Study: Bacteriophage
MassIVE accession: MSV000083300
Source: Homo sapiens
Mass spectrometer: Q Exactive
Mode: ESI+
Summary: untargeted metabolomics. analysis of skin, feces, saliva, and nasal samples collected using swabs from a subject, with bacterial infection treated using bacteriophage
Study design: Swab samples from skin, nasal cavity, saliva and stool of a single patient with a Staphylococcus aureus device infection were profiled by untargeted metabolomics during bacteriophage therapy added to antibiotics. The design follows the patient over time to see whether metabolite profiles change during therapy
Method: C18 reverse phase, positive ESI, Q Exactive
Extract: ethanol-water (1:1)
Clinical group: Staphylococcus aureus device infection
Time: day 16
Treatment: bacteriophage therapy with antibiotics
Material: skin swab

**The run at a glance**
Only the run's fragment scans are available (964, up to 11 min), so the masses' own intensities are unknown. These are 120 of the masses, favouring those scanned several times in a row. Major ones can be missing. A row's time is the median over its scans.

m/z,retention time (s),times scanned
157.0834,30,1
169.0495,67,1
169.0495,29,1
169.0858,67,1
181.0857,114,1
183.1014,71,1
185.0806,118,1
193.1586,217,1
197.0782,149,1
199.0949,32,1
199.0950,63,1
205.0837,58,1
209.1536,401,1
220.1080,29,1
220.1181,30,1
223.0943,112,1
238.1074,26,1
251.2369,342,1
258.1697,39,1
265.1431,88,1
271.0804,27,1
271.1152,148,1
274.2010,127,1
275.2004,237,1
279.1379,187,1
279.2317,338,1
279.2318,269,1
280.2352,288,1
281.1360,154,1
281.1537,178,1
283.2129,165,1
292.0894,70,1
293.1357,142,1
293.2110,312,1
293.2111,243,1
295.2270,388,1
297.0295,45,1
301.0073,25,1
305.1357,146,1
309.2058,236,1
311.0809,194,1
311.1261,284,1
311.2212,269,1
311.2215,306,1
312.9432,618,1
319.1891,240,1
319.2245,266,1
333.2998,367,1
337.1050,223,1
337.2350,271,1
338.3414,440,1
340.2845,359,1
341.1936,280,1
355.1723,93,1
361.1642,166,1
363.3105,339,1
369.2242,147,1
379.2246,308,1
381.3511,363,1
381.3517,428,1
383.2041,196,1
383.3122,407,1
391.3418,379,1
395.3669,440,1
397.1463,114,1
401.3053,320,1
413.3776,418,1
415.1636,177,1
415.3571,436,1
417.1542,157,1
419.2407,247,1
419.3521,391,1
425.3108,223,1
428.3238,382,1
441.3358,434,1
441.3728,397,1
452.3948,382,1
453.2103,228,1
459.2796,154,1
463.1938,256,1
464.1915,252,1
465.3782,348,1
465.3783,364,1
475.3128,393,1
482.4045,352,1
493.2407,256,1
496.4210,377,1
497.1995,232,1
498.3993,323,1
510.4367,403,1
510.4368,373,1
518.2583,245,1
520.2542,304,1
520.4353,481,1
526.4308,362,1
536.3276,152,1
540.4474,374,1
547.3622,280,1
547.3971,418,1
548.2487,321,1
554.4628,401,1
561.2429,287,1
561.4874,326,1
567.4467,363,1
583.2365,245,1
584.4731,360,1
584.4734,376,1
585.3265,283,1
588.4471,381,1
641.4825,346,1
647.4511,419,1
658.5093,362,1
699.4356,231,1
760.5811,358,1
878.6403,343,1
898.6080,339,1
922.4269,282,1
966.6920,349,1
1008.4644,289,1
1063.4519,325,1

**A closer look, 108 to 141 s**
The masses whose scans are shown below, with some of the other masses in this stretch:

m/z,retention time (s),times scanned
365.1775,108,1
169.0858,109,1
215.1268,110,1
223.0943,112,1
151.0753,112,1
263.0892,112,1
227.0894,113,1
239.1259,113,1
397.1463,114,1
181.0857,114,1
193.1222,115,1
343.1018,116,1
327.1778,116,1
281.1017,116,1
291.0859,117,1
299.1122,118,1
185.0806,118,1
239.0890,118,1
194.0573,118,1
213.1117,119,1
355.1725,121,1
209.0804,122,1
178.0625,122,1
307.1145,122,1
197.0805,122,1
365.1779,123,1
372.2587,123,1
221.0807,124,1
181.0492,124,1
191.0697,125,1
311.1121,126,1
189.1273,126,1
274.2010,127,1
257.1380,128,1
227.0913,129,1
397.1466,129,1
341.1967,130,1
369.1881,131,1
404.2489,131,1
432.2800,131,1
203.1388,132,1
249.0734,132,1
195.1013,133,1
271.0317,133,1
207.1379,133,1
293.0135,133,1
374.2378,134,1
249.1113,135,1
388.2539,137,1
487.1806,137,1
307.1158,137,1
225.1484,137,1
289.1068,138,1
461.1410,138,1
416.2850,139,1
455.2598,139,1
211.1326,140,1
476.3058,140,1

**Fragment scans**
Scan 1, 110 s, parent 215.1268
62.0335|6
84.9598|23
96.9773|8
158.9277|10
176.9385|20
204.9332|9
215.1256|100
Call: Likely inorganic or metal-containing ion.

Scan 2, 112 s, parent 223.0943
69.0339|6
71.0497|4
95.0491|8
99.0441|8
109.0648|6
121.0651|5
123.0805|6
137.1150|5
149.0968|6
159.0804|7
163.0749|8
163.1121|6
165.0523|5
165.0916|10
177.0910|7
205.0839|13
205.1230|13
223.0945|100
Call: C10H16NaO4+; most likely C10H16O4 as [M+Na]+. No structure assigned.
Peak assignments: 69.0339: C4H5O+ | 71.0497: C4H7O+ | 95.0491: C6H7O+ | 99.0441: C5H7O2+ | 109.0648: C7H9O+ | 121.0651: C8H9O+ | 123.0805: C8H11O+ | 149.0968: C10H13O+ | 163.0749: C10H11O2+ | 165.0523: C7H10NaO3+ | 165.0916: C10H13O2+ | 205.0839: C10H14NaO3+ | 223.0945: precursor

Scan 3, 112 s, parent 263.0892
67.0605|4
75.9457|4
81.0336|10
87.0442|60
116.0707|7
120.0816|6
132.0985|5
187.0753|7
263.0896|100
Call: Tentative composition C12H16NaO5+. This ion alone may not settle the call.
Peak assignments: 81.0336: C5H5O+ | 87.0442: C4H7O2+ | 187.0753: C12H11O2+ | 263.0896: precursor

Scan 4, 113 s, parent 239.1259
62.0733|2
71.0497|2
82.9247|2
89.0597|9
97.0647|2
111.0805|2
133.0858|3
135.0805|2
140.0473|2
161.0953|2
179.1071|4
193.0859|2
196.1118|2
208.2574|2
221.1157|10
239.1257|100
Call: C11H20NaO4+; most likely C11H20O4 as [M+Na]+. No structure assigned. This scan alone may not settle the call.
Peak assignments: 71.0497: C4H7O+ | 89.0597: C4H9O2+ | 97.0647: C6H9O+ | 111.0805: C7H11O+ | 133.0858: C6H13O3+ | 135.0805: C9H11O+ | 161.0953: C11H13O+ | 179.1071: C11H15O2+ | 221.1157: C11H18NaO3+ | 239.1257: precursor

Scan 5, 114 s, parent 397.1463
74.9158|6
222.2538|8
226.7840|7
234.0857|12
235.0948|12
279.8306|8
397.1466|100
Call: Tentative composition C17H26NaO9+.

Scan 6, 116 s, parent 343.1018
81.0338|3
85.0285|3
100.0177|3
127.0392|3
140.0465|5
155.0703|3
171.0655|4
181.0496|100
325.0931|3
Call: Tentatively COc1cc(C(=O)OCC2OC(O)C(O)C(O)C2O)cc(OC)c1O or a related isomer (C15H20O10, [M+H-H2O]+). Likely class: Tannins.
Peak assignments: 181.0496: C9H9O4+

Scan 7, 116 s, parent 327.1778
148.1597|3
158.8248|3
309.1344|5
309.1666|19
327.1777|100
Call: Tentative composition C15H28NaO6+.
Peak assignments: 309.1666: C15H26NaO5+ | 327.1777: precursor

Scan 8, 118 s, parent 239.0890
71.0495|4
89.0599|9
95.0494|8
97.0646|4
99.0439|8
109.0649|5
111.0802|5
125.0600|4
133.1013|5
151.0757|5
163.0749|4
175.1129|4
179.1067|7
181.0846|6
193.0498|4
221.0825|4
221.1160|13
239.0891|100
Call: C10H16NaO5+; most likely C10H16O5 as [M+Na]+. No structure assigned. This scan alone may not settle the call.
Peak assignments: 71.0495: C4H7O+ | 89.0599: C4H9O2+ | 95.0494: C6H7O+ | 97.0646: C6H9O+ | 99.0439: C5H7O2+ | 109.0649: C7H9O+ | 111.0802: C7H11O+ | 125.0600: C7H9O2+ | 151.0757: C9H11O2+ | 163.0749: C10H11O2+ | 239.0891: precursor

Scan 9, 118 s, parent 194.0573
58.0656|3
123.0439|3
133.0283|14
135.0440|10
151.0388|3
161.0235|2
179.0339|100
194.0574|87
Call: Likely calcium adduct ion: CaC4H14N2O4+.

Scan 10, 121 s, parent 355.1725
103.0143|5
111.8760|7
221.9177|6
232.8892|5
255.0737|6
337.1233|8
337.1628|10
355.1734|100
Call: Tentative composition C16H28NaO7+. This scan alone may not settle the call.

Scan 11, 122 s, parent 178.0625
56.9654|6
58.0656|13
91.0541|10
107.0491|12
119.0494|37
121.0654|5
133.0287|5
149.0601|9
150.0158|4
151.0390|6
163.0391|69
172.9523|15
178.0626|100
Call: Likely calcium adduct ion: CaC4H14N2O3+.

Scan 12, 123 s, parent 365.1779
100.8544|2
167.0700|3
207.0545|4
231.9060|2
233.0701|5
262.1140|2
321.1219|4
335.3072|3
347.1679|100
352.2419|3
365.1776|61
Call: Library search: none. Formula candidates: C20H29O4S+, score 0.37. Neutral losses: H2O to 347.1679.

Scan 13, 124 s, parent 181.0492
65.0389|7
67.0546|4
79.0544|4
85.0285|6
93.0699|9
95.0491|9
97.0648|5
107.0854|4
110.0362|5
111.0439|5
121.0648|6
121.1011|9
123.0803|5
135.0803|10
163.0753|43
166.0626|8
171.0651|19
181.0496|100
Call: The ion is C9H9O4+.

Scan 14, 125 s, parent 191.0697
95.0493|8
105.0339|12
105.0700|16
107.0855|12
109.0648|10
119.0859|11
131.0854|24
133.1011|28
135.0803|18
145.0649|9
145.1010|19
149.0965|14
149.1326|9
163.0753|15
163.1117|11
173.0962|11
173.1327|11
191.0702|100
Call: Tentative composition C11H11O3+. This scan alone may not settle the call.
Peak assignments: 95.0493: C6H7O+ | 105.0339: C7H5O+ | 105.0700: C8H9+ | 107.0855: C8H11+ | 109.0648: C7H9O+ | 119.0859: C9H11+ | 135.0803: C9H11O+ | 145.0649: C10H9O+ | 163.0753: C10H11O2+ | 191.0702: precursor

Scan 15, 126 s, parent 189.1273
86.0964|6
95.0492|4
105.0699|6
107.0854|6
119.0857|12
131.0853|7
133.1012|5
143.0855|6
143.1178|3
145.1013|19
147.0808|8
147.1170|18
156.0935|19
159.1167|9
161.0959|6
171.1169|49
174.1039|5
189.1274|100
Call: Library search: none. No confident formula. Neutral losses: H2O to 171.1169, CH2O to 159.1167, C2H2O to 147.1170, C3H6 to 147.0808. By mass alone: 171.1169 C13H15+, 159.1167 C12H15+, 147.1170 C11H15+, 145.1013 C11H13+, 143.0855 C11H11+, 133.1012 C10H13+, 131.0853 C10H11+, 119.0857 C9H11+, 107.0854 C8H11+, 105.0699 C8H9+, 95.0492 C6H7O+.

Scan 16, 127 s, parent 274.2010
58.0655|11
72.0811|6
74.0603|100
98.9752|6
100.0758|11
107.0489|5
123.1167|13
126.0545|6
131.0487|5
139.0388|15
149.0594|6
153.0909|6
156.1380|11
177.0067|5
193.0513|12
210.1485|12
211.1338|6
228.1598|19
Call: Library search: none. Formula candidates: C14H28NO4+, score 0.73. Assuming C14H28NO4+: assigned ions: 228.1598 C12H22NO3+, 211.1338 C12H19O3+, 210.1485 C12H20NO2+, 156.1380 C9H18NO+, 149.0594 C9H9O2+, 139.0388 C7H7O3+, 131.0487 C9H7O+, 126.0545 C6H8NO2+, 123.1167 C9H15+, 107.0489 C7H7O+, 100.0758 C5H10NO+, 74.0603 C3H8NO+, 72.0811 C4H10N+, 58.0655 C3H8N+. Neutral losses: C2H6O to 228.1598.

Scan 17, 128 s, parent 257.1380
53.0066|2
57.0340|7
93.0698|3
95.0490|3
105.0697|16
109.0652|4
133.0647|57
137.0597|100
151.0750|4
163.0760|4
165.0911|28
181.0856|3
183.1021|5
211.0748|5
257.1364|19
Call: [M+H]+ of C13H20O5; best candidate, uncertain: 2-[4-(3-Hydroxypropyl)-2-methoxyphenoxy]-1,3-propanediol, COc1cc(CCCO)ccc1OC(CO)CO. Likely class: Phenol ethers.
Peak assignments: 57.0340: C3H5O+ | 105.0697: C8H9+ | 133.0647: C9H9O+ | 137.0597: C8H9O2+ | 163.0760: C10H11O2+ | 165.0911: C10H13O2+ | 183.1021: C10H15O3+ | 257.1364: precursor
Chance of each structure for C13H20O5 [M+H]+: 2-[4-(3-Hydroxypropyl)-2-methoxyphenoxy]-1,3-propanediol, COc1cc(CCCO)ccc1OC(CO)CO, p=0.64 | other, p=0.36

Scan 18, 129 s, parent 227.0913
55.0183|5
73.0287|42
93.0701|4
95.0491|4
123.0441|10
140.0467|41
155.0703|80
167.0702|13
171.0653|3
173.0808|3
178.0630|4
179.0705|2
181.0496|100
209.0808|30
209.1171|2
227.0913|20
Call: [M+H]+ of C11H14O5, probably COc1cc(C(=O)CCO)cc(OC)c1O. Likely class: Organooxygen compounds.
Peak assignments: 55.0183: C3H3O+ | 73.0287: C3H5O2+ | 123.0441: C7H7O2+ | 140.0467: C7H8O3+• | 155.0703: C8H11O3+ from *c1cc(OC)c(O)c(OC)c1 | 167.0702: C9H11O3+ | 181.0496: C9H9O4+ | 209.0808: C11H13O4+ | 227.0913: precursor
Chance of each structure for C11H14O5 [M+H]+: COc1cc(C(=O)CCO)cc(OC)c1O, p=0.73 | other, p=0.27

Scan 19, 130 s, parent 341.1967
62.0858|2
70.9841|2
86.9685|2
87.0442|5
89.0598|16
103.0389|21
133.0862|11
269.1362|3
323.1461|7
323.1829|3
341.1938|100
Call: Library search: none. Formula candidates: C18H29O6+, score 0.65. Top candidate: [M+H]+ of C18H28O6. Assuming C18H29O6+: peaks explained: 133.0862 C6H13O3+, 103.0389 C4H7O3+, 89.0598 C4H9O2+, 87.0442 C4H7O2+.

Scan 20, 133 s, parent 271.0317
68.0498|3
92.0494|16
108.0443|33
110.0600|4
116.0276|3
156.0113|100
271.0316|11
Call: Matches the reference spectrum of sulfamethizole. Formula C9H10N4O2S2, ion [M+H]+, structure Cc1nnc(NS(=O)(=O)c2ccc(N)cc2)s1.
Peak assignments: 92.0494: C6H6N+ from *c1ccc(N)cc1 | 108.0443: C6H6NO+ | 110.0600: C6H8NO+ | 116.0276: C3H6N3S+ | 156.0113: C6H6NO2S+ from *S(=O)(=O)c1ccc(N)cc1 | 271.0316: precursor

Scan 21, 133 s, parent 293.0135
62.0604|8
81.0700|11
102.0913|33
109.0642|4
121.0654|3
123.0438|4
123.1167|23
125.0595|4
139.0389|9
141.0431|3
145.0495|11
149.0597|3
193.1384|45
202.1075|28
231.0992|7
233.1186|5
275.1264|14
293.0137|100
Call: Elutes with scan 20, and together they fit one molecule, C9H10N4O2S2, as [M+H]+ there and [M+Na]+ here. So this ion is probably C9H10N4NaO2S2+.

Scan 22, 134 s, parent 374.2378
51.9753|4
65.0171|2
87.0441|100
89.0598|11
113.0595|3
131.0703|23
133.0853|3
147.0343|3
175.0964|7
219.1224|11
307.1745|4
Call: Tentative composition C15H36NO9+.
Peak assignments: 87.0441: C4H7O2+ | 89.0598: C4H9O2+ | 131.0703: C6H11O3+ | 175.0964: C8H15O4+ | 307.1745: C14H27O7+
Chance of each structure for C15H32O9 [M+NH4]+: COC(O)COCCOCCOCCOCCOCCOCCO, p=0.41 | other, p=0.59

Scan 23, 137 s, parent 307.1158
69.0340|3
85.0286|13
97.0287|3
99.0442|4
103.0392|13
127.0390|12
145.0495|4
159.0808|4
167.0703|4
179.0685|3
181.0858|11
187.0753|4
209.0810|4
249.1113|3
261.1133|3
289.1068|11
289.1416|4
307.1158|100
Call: Tentative composition C14H20NaO6+. This scan alone may not settle the call.
Peak assignments: 69.0340: C4H5O+ | 85.0286: C4H5O2+ | 97.0287: C5H5O2+ | 99.0442: C5H7O2+ | 103.0392: C4H7O3+ | 127.0390: C6H7O3+ | 145.0495: C6H9O4+ | 159.0808: C11H11O+ | 167.0703: C9H11O3+ | 179.0685: C8H12NaO3+ | 181.0858: C10H13O3+ | 187.0753: C12H11O2+ | 209.0810: C11H13O4+ | 249.1113: C14H17O4+ | 307.1158: precursor
Chance of each structure for C14H20O6 [M+Na]+: C=C(C)C(=O)OCCOC(=O)C1CCCCC1C(=O)O, p=0.11 | other, p=0.89

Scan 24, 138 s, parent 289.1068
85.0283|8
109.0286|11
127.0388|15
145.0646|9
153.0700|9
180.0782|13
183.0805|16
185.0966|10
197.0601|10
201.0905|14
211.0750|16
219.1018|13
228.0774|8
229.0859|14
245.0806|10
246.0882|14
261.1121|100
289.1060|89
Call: Tentative composition C16H17O5+.
Peak assignments: 85.0283: C4H5O2+ | 109.0286: C6H5O2+ | 127.0388: C6H7O3+ | 145.0646: C10H9O+ | 153.0700: C12H9+ | 180.0782: C10H12O3+• | 183.0805: C13H11O+ | 185.0966: C13H13O+ | 197.0601: C13H9O2+ | 201.0905: C13H13O2+ | 211.0750: C14H11O2+ | 219.1018: C13H15O3+ | 229.0859: C14H13O3+ | 245.0806: C14H13O4+ | 246.0882: C14H14O4+• | 261.1121: C15H17O4+ | 289.1060: precursor

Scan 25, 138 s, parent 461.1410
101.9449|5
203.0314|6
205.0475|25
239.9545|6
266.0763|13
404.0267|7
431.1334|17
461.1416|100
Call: C21H26NaO10+; most likely C21H26O10 as [M+Na]+. No structure assigned.
Peak assignments: 203.0314: C9H8NaO4+ | 205.0475: C9H10NaO4+ | 266.0763: C11H15NaO6+• | 461.1416: precursor

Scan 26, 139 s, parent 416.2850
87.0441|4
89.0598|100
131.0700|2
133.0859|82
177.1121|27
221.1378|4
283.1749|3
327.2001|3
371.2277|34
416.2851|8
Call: C18H42NO9+; most likely C18H38O9 as [M+NH4]+. No structure assigned. Likely class: Organooxygen compounds.
Peak assignments: 87.0441: C4H7O2+ | 89.0598: C4H9O2+ | 133.0859: C6H13O3+ | 177.1121: C8H17O4+ | 371.2277: C16H35O9+ | 416.2851: precursor
Chance of each structure for C18H38O9 [M+NH4]+: 3,6,9,12,15,18,21,24-octaoxahexacosan-1-ol, CCOCCOCCOCCOCCOCCOCCOCCOCCO, p=0.41 | other, p=0.59

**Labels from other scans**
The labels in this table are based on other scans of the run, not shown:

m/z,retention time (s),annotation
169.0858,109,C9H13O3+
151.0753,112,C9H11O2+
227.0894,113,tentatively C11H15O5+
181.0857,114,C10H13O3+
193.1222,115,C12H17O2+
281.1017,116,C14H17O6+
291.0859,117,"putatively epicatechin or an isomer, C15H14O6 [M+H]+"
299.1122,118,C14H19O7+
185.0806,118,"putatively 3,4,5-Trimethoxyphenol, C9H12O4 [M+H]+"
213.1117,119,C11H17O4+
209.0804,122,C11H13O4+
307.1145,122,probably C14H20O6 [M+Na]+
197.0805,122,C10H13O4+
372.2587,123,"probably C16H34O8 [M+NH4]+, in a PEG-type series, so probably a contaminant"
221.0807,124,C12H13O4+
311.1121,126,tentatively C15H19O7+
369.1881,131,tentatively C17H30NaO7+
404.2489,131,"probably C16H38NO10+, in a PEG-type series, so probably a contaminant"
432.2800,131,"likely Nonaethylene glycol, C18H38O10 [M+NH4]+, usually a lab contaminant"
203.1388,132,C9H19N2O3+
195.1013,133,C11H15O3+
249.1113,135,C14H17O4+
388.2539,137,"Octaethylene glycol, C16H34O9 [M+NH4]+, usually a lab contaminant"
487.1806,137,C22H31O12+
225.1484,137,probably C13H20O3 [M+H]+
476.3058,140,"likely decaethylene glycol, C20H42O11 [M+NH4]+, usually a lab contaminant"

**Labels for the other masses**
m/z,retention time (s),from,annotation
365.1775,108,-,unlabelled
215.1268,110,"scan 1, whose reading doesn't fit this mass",unlabelled
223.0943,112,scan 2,probably C10H16O4 [M+Na]+
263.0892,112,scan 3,tentatively C12H16NaO5+
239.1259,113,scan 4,probably C11H20O4 [M+Na]+
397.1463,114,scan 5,tentatively C17H26NaO9+
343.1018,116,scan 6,"tentatively COc1cc(C(=O)OCC2OC(O)C(O)C(O)C2O)cc(OC)c1O or an isomer, C15H20O10 [M+H-H2O]+"
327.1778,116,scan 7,tentatively C15H28NaO6+
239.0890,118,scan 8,probably C10H16O5 [M+Na]+
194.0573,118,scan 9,probably a calcium adduct ion
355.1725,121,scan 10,tentatively C16H28NaO7+
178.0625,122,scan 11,probably a calcium adduct ion
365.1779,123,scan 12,unlabelled
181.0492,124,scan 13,probably C9H9O4+
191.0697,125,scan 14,tentatively C11H11O3+
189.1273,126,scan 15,unlabelled
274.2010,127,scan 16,unlabelled
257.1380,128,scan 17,"tentatively 2-[4-(3-Hydroxypropyl)-2-methoxyphenoxy]-1,3-propanediol, C13H20O5 [M+H]+"
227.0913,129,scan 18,"likely COc1cc(C(=O)CCO)cc(OC)c1O, C11H14O5 [M+H]+"
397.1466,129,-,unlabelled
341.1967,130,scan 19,unlabelled
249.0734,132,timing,probably [M+Na]+ of the molecule that gives 227.0913 (likely COc1cc(C(=O)CCO)cc(OC)c1O)
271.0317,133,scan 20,"putatively sulfamethizole, C9H10N4O2S2 [M+H]+, often an added standard"
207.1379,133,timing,probably [M+H-H2O]+ of the molecule that gives 225.1484 (C13H20O3)
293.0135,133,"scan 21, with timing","probably [M+Na]+ of the molecule that gives 271.0317 (putatively sulfamethizole), often an added standard"
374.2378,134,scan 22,tentatively C15H36NO9+
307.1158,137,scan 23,tentatively C14H20NaO6+
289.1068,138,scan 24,tentatively C16H17O5+
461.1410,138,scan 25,probably C21H26O10 [M+Na]+
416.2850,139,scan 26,"probably C18H38O9 [M+NH4]+, in a PEG-type series, so probably a contaminant"
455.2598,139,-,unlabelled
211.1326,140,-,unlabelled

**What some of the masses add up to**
- At 129 s, 2 masses probably come from one molecule, likely COc1cc(C(=O)CCO)cc(OC)c1O (C11H14O5): 227.0913 [M+H]+ and 249.0734 [M+Na]+.
- At 133 s, 2 masses probably come from one molecule, putatively sulfamethizole (C9H10N4O2S2), often an added standard: 271.0317 [M+H]+ and 293.0135 [M+Na]+.
- At 137 s, 2 masses probably come from one molecule, C13H20O3: 225.1484 [M+H]+ and 207.1379 [M+H-H2O]+.